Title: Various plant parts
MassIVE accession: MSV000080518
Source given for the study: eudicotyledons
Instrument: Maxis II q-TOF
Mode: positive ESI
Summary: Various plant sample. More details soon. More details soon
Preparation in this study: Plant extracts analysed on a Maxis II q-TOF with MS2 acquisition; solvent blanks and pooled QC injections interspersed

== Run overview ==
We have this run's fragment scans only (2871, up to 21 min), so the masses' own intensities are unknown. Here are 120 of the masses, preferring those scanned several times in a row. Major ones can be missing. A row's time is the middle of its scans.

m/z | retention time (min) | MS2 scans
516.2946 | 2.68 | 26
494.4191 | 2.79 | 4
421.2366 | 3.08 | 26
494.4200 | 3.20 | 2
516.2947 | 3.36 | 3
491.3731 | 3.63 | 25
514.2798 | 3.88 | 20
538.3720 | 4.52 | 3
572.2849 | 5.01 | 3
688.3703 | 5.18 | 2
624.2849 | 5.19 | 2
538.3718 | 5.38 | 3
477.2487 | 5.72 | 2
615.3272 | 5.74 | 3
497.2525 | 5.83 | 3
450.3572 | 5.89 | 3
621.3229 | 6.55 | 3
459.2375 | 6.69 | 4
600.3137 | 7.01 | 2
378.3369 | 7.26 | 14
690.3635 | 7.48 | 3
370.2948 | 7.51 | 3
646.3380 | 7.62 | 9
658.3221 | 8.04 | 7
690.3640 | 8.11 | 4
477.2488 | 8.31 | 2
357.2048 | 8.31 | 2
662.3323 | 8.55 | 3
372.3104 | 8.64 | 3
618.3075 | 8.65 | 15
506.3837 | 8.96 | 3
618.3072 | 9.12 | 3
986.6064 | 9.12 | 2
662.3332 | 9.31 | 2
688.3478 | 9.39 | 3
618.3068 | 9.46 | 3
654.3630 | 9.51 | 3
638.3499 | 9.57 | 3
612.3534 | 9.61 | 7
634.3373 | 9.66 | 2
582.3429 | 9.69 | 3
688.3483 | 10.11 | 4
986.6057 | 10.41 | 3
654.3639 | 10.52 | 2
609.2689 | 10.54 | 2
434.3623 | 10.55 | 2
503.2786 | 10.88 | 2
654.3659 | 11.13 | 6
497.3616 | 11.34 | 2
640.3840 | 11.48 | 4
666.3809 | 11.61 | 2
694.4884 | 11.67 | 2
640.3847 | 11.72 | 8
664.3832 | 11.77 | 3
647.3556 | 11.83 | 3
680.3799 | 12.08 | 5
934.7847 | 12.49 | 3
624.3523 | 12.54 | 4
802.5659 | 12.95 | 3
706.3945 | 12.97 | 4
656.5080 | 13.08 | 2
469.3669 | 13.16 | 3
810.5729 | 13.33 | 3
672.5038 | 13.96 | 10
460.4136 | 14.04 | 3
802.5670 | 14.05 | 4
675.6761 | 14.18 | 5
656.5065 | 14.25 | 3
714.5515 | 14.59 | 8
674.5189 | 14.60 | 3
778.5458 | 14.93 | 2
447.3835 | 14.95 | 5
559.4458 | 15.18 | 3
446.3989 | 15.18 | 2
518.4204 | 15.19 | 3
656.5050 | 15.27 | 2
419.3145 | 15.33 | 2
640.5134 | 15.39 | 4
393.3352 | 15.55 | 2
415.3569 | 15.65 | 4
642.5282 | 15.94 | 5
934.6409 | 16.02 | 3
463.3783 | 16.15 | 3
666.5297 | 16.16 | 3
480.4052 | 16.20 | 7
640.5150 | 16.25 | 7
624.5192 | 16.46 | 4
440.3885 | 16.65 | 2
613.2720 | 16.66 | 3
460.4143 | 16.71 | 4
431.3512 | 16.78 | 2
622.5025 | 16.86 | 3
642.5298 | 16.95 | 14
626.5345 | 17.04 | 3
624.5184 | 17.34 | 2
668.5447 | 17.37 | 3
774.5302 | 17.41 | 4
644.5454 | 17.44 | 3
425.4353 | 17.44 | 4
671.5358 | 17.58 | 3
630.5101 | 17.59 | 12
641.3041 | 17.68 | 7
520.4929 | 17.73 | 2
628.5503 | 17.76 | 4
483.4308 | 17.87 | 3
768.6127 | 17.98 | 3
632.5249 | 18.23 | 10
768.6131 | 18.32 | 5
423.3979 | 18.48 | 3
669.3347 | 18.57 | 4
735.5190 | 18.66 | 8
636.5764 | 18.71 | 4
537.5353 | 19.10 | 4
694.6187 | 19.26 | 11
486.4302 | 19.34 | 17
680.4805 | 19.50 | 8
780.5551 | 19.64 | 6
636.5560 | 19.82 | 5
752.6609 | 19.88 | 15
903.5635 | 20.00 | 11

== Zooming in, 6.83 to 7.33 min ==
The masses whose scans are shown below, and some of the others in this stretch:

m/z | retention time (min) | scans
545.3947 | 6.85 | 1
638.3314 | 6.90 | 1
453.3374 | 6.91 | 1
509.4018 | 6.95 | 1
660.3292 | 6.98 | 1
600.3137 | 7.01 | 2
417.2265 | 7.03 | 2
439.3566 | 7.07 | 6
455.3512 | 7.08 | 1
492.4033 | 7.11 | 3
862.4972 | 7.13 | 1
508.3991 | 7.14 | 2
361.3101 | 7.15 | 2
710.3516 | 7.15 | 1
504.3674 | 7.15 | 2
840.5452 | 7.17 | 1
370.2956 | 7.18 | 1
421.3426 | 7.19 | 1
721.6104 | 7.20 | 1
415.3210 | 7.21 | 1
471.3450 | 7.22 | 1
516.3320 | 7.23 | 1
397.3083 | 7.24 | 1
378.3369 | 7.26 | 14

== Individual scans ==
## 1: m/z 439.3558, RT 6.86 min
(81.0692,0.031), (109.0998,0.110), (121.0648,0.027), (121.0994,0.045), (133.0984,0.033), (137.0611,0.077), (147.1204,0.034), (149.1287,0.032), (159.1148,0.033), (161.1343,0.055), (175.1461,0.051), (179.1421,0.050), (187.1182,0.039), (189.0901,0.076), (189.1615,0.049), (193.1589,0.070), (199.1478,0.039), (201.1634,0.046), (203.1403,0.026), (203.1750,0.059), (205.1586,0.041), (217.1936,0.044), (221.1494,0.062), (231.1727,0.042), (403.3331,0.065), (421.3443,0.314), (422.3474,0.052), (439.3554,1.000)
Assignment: The ion is C30H47O2+.
Peaks:
  81.0692 C6H9+
  109.0998 C8H13+
  121.0648 C8H9O+
  179.1421 C12H19O+
  189.0901 C12H13O2+
  193.1589 C13H21O+
  199.1478 C15H19+
  201.1634 C15H21+
  205.1586 C14H21O+
  217.1936 C16H25+
  231.1727 C16H23O+
  403.3331 C30H43+ (2 H2O lost)
  421.3443 C30H45O+ (H2O lost)
  439.3554 C30H47O2+ precursor

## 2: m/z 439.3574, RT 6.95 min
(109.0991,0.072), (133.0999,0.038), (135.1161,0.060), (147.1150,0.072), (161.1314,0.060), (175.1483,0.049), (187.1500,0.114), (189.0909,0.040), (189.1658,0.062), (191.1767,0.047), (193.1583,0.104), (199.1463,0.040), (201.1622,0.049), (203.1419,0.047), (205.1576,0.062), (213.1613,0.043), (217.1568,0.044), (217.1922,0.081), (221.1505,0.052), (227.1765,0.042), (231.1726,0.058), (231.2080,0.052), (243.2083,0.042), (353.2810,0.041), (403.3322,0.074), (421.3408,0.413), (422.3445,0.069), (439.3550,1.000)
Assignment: The ion is C30H47O2+. A better scan would help confirm this.

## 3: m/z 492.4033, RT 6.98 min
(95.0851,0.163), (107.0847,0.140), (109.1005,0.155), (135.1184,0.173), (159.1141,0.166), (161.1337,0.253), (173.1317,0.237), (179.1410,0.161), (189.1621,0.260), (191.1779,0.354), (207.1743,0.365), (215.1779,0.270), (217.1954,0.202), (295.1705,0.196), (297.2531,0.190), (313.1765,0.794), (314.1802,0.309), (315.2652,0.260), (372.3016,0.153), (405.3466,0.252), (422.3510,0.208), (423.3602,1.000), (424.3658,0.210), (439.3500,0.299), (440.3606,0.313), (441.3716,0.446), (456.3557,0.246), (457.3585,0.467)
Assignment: Ion C30H54NO4+, likely [M+NH4]+ of C30H50O4; structure open.

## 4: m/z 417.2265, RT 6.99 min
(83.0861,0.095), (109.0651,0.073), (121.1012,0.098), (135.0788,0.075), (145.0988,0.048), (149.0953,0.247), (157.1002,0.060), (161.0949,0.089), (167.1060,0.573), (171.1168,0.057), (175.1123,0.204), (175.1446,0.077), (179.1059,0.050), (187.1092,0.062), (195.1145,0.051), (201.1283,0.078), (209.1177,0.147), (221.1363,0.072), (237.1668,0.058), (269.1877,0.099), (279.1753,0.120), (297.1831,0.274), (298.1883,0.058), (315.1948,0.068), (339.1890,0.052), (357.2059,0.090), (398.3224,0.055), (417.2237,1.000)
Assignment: The ion is C24H33O6+.
Peaks:
  83.0861 C6H11+
  109.0651 C7H9O+
  149.0953 C10H13O+
  157.1002 C12H13+
  161.0949 C11H13O+
  167.1060 C10H15O2+
  171.1168 C13H15+
  175.1123 C12H15O+
  179.1059 C11H15O2+
  209.1177 C12H17O3+
  269.1877 C19H25O+
  297.1831 C20H25O2+
  315.1948 C20H27O3+
  357.2059 C22H29O4+ (C2H4O2 lost)
  417.2237 C24H33O6+ precursor

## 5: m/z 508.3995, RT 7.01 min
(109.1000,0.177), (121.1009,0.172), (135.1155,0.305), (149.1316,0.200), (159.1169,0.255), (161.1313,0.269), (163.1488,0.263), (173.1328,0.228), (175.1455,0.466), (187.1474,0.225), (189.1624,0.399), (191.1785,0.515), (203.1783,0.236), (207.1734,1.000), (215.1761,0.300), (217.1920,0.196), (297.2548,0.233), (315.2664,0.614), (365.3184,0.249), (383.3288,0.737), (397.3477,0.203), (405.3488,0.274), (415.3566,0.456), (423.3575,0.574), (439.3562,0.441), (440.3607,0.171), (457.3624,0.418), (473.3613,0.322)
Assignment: Ion C30H54NO5+, likely [M+NH4]+ of C30H50O5; structure open.
Peaks:
  109.1000 C8H13+
  135.1155 C10H15+
  149.1316 C11H17+
  159.1169 C12H15+
  161.1313 C12H17+
  173.1328 C13H17+
  187.1474 C14H19+
  189.1624 C14H21+
  191.1785 C14H23+
  203.1783 C15H23+
  207.1734 C14H23O+
  315.2664 C22H35O+
  365.3184 C27H41+
  383.3288 C27H43O+
  415.3566 C28H47O2+ (C2H7NO3 lost)
  473.3613 C30H49O4+ (H2O + NH3 lost)

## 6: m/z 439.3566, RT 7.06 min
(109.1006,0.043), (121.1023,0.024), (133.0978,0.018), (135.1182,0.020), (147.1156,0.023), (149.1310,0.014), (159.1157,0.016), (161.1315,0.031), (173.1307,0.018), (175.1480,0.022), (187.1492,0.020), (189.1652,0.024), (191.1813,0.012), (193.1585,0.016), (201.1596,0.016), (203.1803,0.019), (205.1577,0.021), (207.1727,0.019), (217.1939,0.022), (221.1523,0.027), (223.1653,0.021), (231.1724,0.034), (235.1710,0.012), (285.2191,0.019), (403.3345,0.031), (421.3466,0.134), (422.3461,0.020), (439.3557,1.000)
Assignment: The ion is C30H47O2+. Class: Prenol lipids.
Peaks:
  109.1006 C8H13+
  147.1156 C11H15+
  149.1310 C11H17+
  159.1157 C12H15+
  161.1315 C12H17+
  173.1307 C13H17+
  175.1480 C13H19+
  193.1585 C13H21O+
  205.1577 C14H21O+
  207.1727 C14H23O+
  217.1939 C16H25+
  221.1523 C14H21O2+
  231.1724 C16H23O+
  285.2191 C20H29O+
  403.3345 C30H43+ (2 H2O lost)
  421.3466 C30H45O+ (H2O lost)
  439.3557 C30H47O2+ precursor

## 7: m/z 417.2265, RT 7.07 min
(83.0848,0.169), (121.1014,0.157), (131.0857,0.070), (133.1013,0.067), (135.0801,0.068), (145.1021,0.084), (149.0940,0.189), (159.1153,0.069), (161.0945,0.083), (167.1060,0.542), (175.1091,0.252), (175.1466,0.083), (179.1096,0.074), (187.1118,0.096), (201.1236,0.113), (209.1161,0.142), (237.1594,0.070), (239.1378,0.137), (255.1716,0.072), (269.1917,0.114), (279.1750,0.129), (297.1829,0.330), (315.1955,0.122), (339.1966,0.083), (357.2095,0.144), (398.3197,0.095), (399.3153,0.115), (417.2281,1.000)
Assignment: Low-mass fragments fit 131.0857 C10H11+, 83.0848 C6H11+. No formula scored well. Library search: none.

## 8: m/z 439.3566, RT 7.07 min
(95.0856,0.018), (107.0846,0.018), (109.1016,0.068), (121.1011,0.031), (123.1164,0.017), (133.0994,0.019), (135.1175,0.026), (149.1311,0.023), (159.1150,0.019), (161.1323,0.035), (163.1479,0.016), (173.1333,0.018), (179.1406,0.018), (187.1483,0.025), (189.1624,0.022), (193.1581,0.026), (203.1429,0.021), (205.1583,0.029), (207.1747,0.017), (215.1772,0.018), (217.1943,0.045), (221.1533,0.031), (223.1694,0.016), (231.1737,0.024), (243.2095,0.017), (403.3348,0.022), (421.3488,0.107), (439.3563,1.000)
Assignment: The ion is C30H47O2+. Class: Prenol lipids.
Peaks:
  95.0856 C7H11+
  107.0846 C8H11+
  109.1016 C8H13+
  123.1164 C9H15+
  149.1311 C11H17+
  161.1323 C12H17+
  163.1479 C12H19+
  187.1483 C14H19+
  189.1624 C14H21+
  193.1581 C13H21O+
  203.1429 C14H19O+
  205.1583 C14H21O+
  207.1747 C14H23O+
  215.1772 C16H23+
  217.1943 C16H25+
  221.1533 C14H21O2+
  223.1694 C14H23O2+
  231.1737 C16H23O+
  243.2095 C18H27+
  403.3348 C30H43+ (2 H2O lost)
  439.3563 C30H47O2+ precursor

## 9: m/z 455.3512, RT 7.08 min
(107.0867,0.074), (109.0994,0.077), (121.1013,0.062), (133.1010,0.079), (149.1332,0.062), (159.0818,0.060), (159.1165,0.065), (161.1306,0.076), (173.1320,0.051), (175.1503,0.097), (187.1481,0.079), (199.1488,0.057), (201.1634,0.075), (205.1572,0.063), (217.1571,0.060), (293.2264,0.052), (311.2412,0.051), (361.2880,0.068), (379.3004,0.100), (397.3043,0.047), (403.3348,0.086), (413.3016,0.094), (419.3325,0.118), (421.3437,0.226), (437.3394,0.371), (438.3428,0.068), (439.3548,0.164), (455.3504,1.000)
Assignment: The ion is C30H47O3+.

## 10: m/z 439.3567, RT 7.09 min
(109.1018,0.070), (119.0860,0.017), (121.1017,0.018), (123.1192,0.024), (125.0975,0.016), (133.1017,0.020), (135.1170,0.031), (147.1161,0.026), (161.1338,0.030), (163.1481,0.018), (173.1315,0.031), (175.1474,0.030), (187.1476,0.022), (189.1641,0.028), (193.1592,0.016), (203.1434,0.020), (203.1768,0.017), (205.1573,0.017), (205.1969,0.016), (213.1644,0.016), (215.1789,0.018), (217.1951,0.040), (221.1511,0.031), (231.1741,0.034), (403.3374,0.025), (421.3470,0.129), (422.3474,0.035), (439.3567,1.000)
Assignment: The ion is C30H47O2+. Class: Prenol lipids.
Peaks:
  109.1018 C8H13+
  119.0860 C9H11+
  135.1170 C10H15+
  147.1161 C11H15+
  163.1481 C12H19+
  173.1315 C13H17+
  175.1474 C13H19+
  187.1476 C14H19+
  189.1641 C14H21+
  193.1592 C13H21O+
  203.1434 C14H19O+
  205.1573 C14H21O+
  213.1644 C16H21+
  215.1789 C16H23+
  217.1951 C16H25+
  231.1741 C16H23O+
  421.3470 C30H45O+ (H2O lost)
  439.3567 C30H47O2+ precursor

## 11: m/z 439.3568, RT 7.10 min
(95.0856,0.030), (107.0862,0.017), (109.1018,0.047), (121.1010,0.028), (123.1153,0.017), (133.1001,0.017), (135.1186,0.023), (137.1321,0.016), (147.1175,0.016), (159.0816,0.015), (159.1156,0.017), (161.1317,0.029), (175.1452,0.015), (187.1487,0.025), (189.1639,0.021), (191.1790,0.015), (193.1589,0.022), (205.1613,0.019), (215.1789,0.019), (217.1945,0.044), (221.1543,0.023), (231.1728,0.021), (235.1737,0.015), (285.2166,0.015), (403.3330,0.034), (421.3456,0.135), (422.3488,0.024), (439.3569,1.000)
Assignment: The ion is C30H47O2+. Class: Prenol lipids.
Peaks:
  95.0856 C7H11+
  107.0862 C8H11+
  109.1018 C8H13+
  137.1321 C10H17+
  159.1156 C12H15+
  161.1317 C12H17+
  187.1487 C14H19+
  189.1639 C14H21+
  191.1790 C14H23+
  193.1589 C13H21O+
  215.1789 C16H23+
  217.1945 C16H25+
  231.1728 C16H23O+
  403.3330 C30H43+ (2 H2O lost)
  421.3456 C30H45O+ (H2O lost)
  439.3569 C30H47O2+ precursor

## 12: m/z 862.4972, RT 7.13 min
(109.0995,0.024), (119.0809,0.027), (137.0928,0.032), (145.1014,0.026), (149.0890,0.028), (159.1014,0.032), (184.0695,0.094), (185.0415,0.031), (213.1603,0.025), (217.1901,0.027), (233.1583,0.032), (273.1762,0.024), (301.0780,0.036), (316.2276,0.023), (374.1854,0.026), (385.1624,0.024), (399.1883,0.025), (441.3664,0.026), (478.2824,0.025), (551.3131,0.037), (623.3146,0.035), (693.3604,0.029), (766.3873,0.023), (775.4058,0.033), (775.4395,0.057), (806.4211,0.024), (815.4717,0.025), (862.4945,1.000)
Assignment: Low-mass fragments fit 159.1014 C8H15O3+, 145.1014 C11H13+, 119.0809 C4H11N2O2+. No formula scored well. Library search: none.

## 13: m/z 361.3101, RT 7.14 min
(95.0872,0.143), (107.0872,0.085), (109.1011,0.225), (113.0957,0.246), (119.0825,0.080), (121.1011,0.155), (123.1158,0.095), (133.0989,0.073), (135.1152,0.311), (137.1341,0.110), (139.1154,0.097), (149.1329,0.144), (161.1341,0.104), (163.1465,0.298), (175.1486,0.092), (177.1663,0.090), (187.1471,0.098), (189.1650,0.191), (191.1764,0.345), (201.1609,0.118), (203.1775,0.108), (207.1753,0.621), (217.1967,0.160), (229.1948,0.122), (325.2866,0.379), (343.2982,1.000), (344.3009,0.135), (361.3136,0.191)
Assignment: Ion C24H41O2+, likely [M+H]+ of C24H40O2; structure open.
Peaks:
  109.1011 C8H13+
  113.0957 C7H13O+
  123.1158 C9H15+
  149.1329 C11H17+
  163.1465 C12H19+
  175.1486 C13H19+
  187.1471 C14H19+
  203.1775 C15H23+
  229.1948 C17H25+
  325.2866 C24H37+ (2 H2O lost)
  343.2982 C24H39O+ (H2O lost)

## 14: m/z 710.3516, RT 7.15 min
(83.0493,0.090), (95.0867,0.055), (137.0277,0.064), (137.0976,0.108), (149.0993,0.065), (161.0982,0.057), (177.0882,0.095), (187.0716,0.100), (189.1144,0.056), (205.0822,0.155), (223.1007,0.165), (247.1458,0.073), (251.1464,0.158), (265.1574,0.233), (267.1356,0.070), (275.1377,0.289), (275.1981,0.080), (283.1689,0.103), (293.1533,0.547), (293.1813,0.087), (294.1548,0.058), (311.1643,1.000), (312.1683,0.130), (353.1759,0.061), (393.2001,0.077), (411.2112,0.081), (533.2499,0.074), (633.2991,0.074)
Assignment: Low-mass fragments fit 83.0493 C5H7O+. No formula scored well. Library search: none.

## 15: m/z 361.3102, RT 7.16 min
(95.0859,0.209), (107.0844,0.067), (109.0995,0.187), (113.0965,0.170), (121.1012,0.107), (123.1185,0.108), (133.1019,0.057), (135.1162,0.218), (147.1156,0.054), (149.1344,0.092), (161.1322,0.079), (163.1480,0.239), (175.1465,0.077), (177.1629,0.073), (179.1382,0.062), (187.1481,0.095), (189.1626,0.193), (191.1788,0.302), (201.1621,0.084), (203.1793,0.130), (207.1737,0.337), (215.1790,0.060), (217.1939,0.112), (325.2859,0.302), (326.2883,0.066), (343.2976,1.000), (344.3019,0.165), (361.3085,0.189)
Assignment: The ion is C24H41O2+.
Peaks:
  95.0859 C7H11+
  107.0844 C8H11+
  113.0965 C7H13O+
  135.1162 C10H15+
  147.1156 C11H15+
  161.1322 C12H17+
  163.1480 C12H19+
  175.1465 C13H19+
  177.1629 C13H21+
  187.1481 C14H19+
  189.1626 C14H21+
  191.1788 C14H23+
  201.1621 C15H21+
  203.1793 C15H23+
  207.1737 C14H23O+
  215.1790 C16H23+
  217.1939 C16H25+
  325.2859 C24H37+ (2 H2O lost)
  343.2976 C24H39O+ (H2O lost)
  361.3085 C24H41O2+ precursor

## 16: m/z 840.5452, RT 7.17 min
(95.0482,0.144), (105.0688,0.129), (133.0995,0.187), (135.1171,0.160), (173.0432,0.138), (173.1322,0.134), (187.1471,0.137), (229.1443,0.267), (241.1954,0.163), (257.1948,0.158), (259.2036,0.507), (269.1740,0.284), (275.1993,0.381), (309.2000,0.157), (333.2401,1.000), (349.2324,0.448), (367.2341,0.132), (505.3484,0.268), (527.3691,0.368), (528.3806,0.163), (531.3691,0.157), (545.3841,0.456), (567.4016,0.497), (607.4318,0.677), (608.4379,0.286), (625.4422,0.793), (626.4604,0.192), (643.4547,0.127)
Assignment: Low-mass fragments fit 173.1322 C13H17+, 135.1171 C10H15+, 105.0688 C8H9+. No formula scored well. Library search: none.

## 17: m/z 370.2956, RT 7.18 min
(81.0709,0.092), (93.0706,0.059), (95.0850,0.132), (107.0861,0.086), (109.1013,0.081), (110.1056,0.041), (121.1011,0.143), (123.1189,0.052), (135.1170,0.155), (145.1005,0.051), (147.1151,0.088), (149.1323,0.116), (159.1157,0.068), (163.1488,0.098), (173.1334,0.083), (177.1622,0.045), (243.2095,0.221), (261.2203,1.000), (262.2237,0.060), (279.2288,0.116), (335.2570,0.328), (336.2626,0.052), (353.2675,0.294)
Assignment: Ion C21H40NO4+, likely [M+NH4]+ of C21H36O4; structure open.
Peaks:
  95.0850 C7H11+
  107.0861 C8H11+
  109.1013 C8H13+
  135.1170 C10H15+
  145.1005 C11H13+
  149.1323 C11H17+
  159.1157 C12H15+
  177.1622 C13H21+
  243.2095 C18H27+
  261.2203 C18H29O+
  335.2570 C21H35O3+ (H2O + NH3 lost)
  353.2675 C21H37O4+ (NH3 lost)

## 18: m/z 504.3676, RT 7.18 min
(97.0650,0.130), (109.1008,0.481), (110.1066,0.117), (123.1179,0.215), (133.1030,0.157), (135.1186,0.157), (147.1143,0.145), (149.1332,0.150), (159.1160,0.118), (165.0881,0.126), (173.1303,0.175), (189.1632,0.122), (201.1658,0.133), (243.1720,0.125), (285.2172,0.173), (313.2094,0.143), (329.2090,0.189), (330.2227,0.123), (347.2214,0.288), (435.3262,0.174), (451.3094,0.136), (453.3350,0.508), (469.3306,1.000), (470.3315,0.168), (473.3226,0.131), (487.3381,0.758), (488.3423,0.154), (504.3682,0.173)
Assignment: Ion C30H50NO5+, likely [M+NH4]+ of C30H46O5; structure open.
Peaks:
  97.0650 C6H9O+
  109.1008 C8H13+
  159.1160 C12H15+
  189.1632 C14H21+
  243.1720 C17H23O+
  329.2090 C21H29O3+
  347.2214 C21H31O4+
  469.3306 C30H45O4+ (H2O + NH3 lost)
  473.3226 C29H45O5+ (CH5N lost)
  487.3381 C30H47O5+ (NH3 lost)
  504.3682 C30H50NO5+ precursor

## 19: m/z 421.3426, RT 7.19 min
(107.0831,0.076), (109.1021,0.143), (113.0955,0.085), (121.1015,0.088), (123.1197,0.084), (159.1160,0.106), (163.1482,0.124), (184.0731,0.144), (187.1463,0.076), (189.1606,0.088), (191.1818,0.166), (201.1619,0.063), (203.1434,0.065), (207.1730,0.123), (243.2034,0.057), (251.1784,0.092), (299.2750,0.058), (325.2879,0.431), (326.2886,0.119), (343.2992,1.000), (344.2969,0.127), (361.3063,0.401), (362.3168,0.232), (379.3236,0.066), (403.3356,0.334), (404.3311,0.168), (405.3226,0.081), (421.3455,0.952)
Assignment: Best ion formula, uncertain: C30H45O+. A better scan would help confirm this.
Peaks:
  113.0955 C7H13O+
  159.1160 C12H15+
  163.1482 C12H19+
  187.1463 C14H19+
  201.1619 C15H21+
  203.1434 C14H19O+
  207.1730 C14H23O+
  251.1784 C19H23+
  325.2879 C24H37+ (C6H8O lost)
  343.2992 C24H39O+ (C6H6 lost)
  403.3356 C30H43+ (H2O lost)
  421.3455 C30H45O+ precursor

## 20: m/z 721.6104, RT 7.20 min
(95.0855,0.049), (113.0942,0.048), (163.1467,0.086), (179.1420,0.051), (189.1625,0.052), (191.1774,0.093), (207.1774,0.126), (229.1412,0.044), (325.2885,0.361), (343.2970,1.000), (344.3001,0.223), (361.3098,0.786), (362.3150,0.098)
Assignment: Appears at about the same time as scan 13, and the two masses fit one molecule, C24H40O2, as [M+H]+ there and [2M+H]+ here. That would make the ion C48H81O4+.
Peaks:
  95.0855 C7H11+
  163.1467 C12H19+
  179.1420 C12H19O+
  189.1625 C14H21+
  229.1412 C12H21O4+
  325.2885 C24H37+
  343.2970 C24H39O+
  361.3098 C24H41O2+

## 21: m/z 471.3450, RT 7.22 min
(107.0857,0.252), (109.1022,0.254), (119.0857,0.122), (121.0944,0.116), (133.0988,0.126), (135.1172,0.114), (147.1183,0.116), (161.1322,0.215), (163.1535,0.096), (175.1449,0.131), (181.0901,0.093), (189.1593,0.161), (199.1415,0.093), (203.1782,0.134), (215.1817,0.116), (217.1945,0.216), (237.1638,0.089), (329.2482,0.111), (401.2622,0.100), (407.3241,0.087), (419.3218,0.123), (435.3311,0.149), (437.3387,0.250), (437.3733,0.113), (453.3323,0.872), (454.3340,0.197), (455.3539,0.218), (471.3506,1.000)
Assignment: Precursor loses H2O to 453.3323. Low-mass fragments fit 161.1322 C12H17+, 135.1172 C10H15+, 119.0857 C9H11+, 107.0857 C8H11+. No formula scored well. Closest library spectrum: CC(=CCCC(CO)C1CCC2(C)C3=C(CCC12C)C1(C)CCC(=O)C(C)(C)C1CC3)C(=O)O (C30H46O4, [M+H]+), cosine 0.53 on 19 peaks; too weak to name it.

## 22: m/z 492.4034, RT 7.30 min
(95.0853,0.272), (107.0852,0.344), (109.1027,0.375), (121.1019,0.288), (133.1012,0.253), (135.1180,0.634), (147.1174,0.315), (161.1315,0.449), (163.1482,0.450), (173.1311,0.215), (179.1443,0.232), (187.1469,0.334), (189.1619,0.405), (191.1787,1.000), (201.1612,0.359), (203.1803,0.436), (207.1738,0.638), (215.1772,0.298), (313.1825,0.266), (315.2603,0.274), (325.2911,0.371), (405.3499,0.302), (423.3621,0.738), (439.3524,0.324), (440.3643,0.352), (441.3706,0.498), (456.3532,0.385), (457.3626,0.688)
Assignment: Ion C30H54NO4+, likely [M+NH4]+ of C30H50O4; structure open.

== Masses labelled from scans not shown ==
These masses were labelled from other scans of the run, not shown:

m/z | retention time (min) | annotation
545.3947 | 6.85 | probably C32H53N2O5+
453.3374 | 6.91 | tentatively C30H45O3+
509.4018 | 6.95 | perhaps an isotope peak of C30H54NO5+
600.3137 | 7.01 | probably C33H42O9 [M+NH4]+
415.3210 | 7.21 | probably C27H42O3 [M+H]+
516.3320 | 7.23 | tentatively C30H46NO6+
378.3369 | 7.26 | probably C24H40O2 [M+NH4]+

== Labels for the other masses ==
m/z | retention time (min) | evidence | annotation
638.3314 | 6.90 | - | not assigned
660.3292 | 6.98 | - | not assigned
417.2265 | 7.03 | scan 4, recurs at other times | C24H33O6+ (perhaps background, or a peak's tail)
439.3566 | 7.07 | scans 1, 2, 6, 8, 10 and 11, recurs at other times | C30H47O2+ (perhaps background, or a peak's tail)
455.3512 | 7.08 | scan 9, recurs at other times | probably C30H47O3+ (perhaps background, or a peak's tail)
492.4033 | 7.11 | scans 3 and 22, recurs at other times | probably C30H50O4 [M+NH4]+ (perhaps background, or a peak's tail)
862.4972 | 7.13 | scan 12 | not assigned
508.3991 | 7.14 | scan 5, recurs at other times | probably C30H50O5 [M+NH4]+ (perhaps background, or a peak's tail)
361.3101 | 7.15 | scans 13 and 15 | probably C24H40O2 [M+H]+
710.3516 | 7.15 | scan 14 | not assigned
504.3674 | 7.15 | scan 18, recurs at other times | probably C30H46O5 [M+NH4]+ (perhaps background, or a peak's tail)
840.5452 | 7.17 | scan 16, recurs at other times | not assigned (perhaps background, or a peak's tail)
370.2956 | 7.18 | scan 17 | probably C21H36O4 [M+NH4]+
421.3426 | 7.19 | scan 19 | tentatively C30H45O+
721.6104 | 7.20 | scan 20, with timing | probably [2M+H]+ of the molecule that gives 361.3101 (C24H40O2)
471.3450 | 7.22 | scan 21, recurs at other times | not assigned (perhaps background, or a peak's tail)
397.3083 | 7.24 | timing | probably [M+H-H2O]+ of the molecule that gives 415.3210 (C27H42O3)

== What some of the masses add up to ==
- At 7.15 min, 2 masses probably come from one molecule, C24H40O2: 361.3101 [M+H]+ and 721.6104 [2M+H]+.
- At 7.21 min, 2 masses probably come from one molecule, C27H42O3: 415.3210 [M+H]+ and 397.3083 [M+H-H2O]+.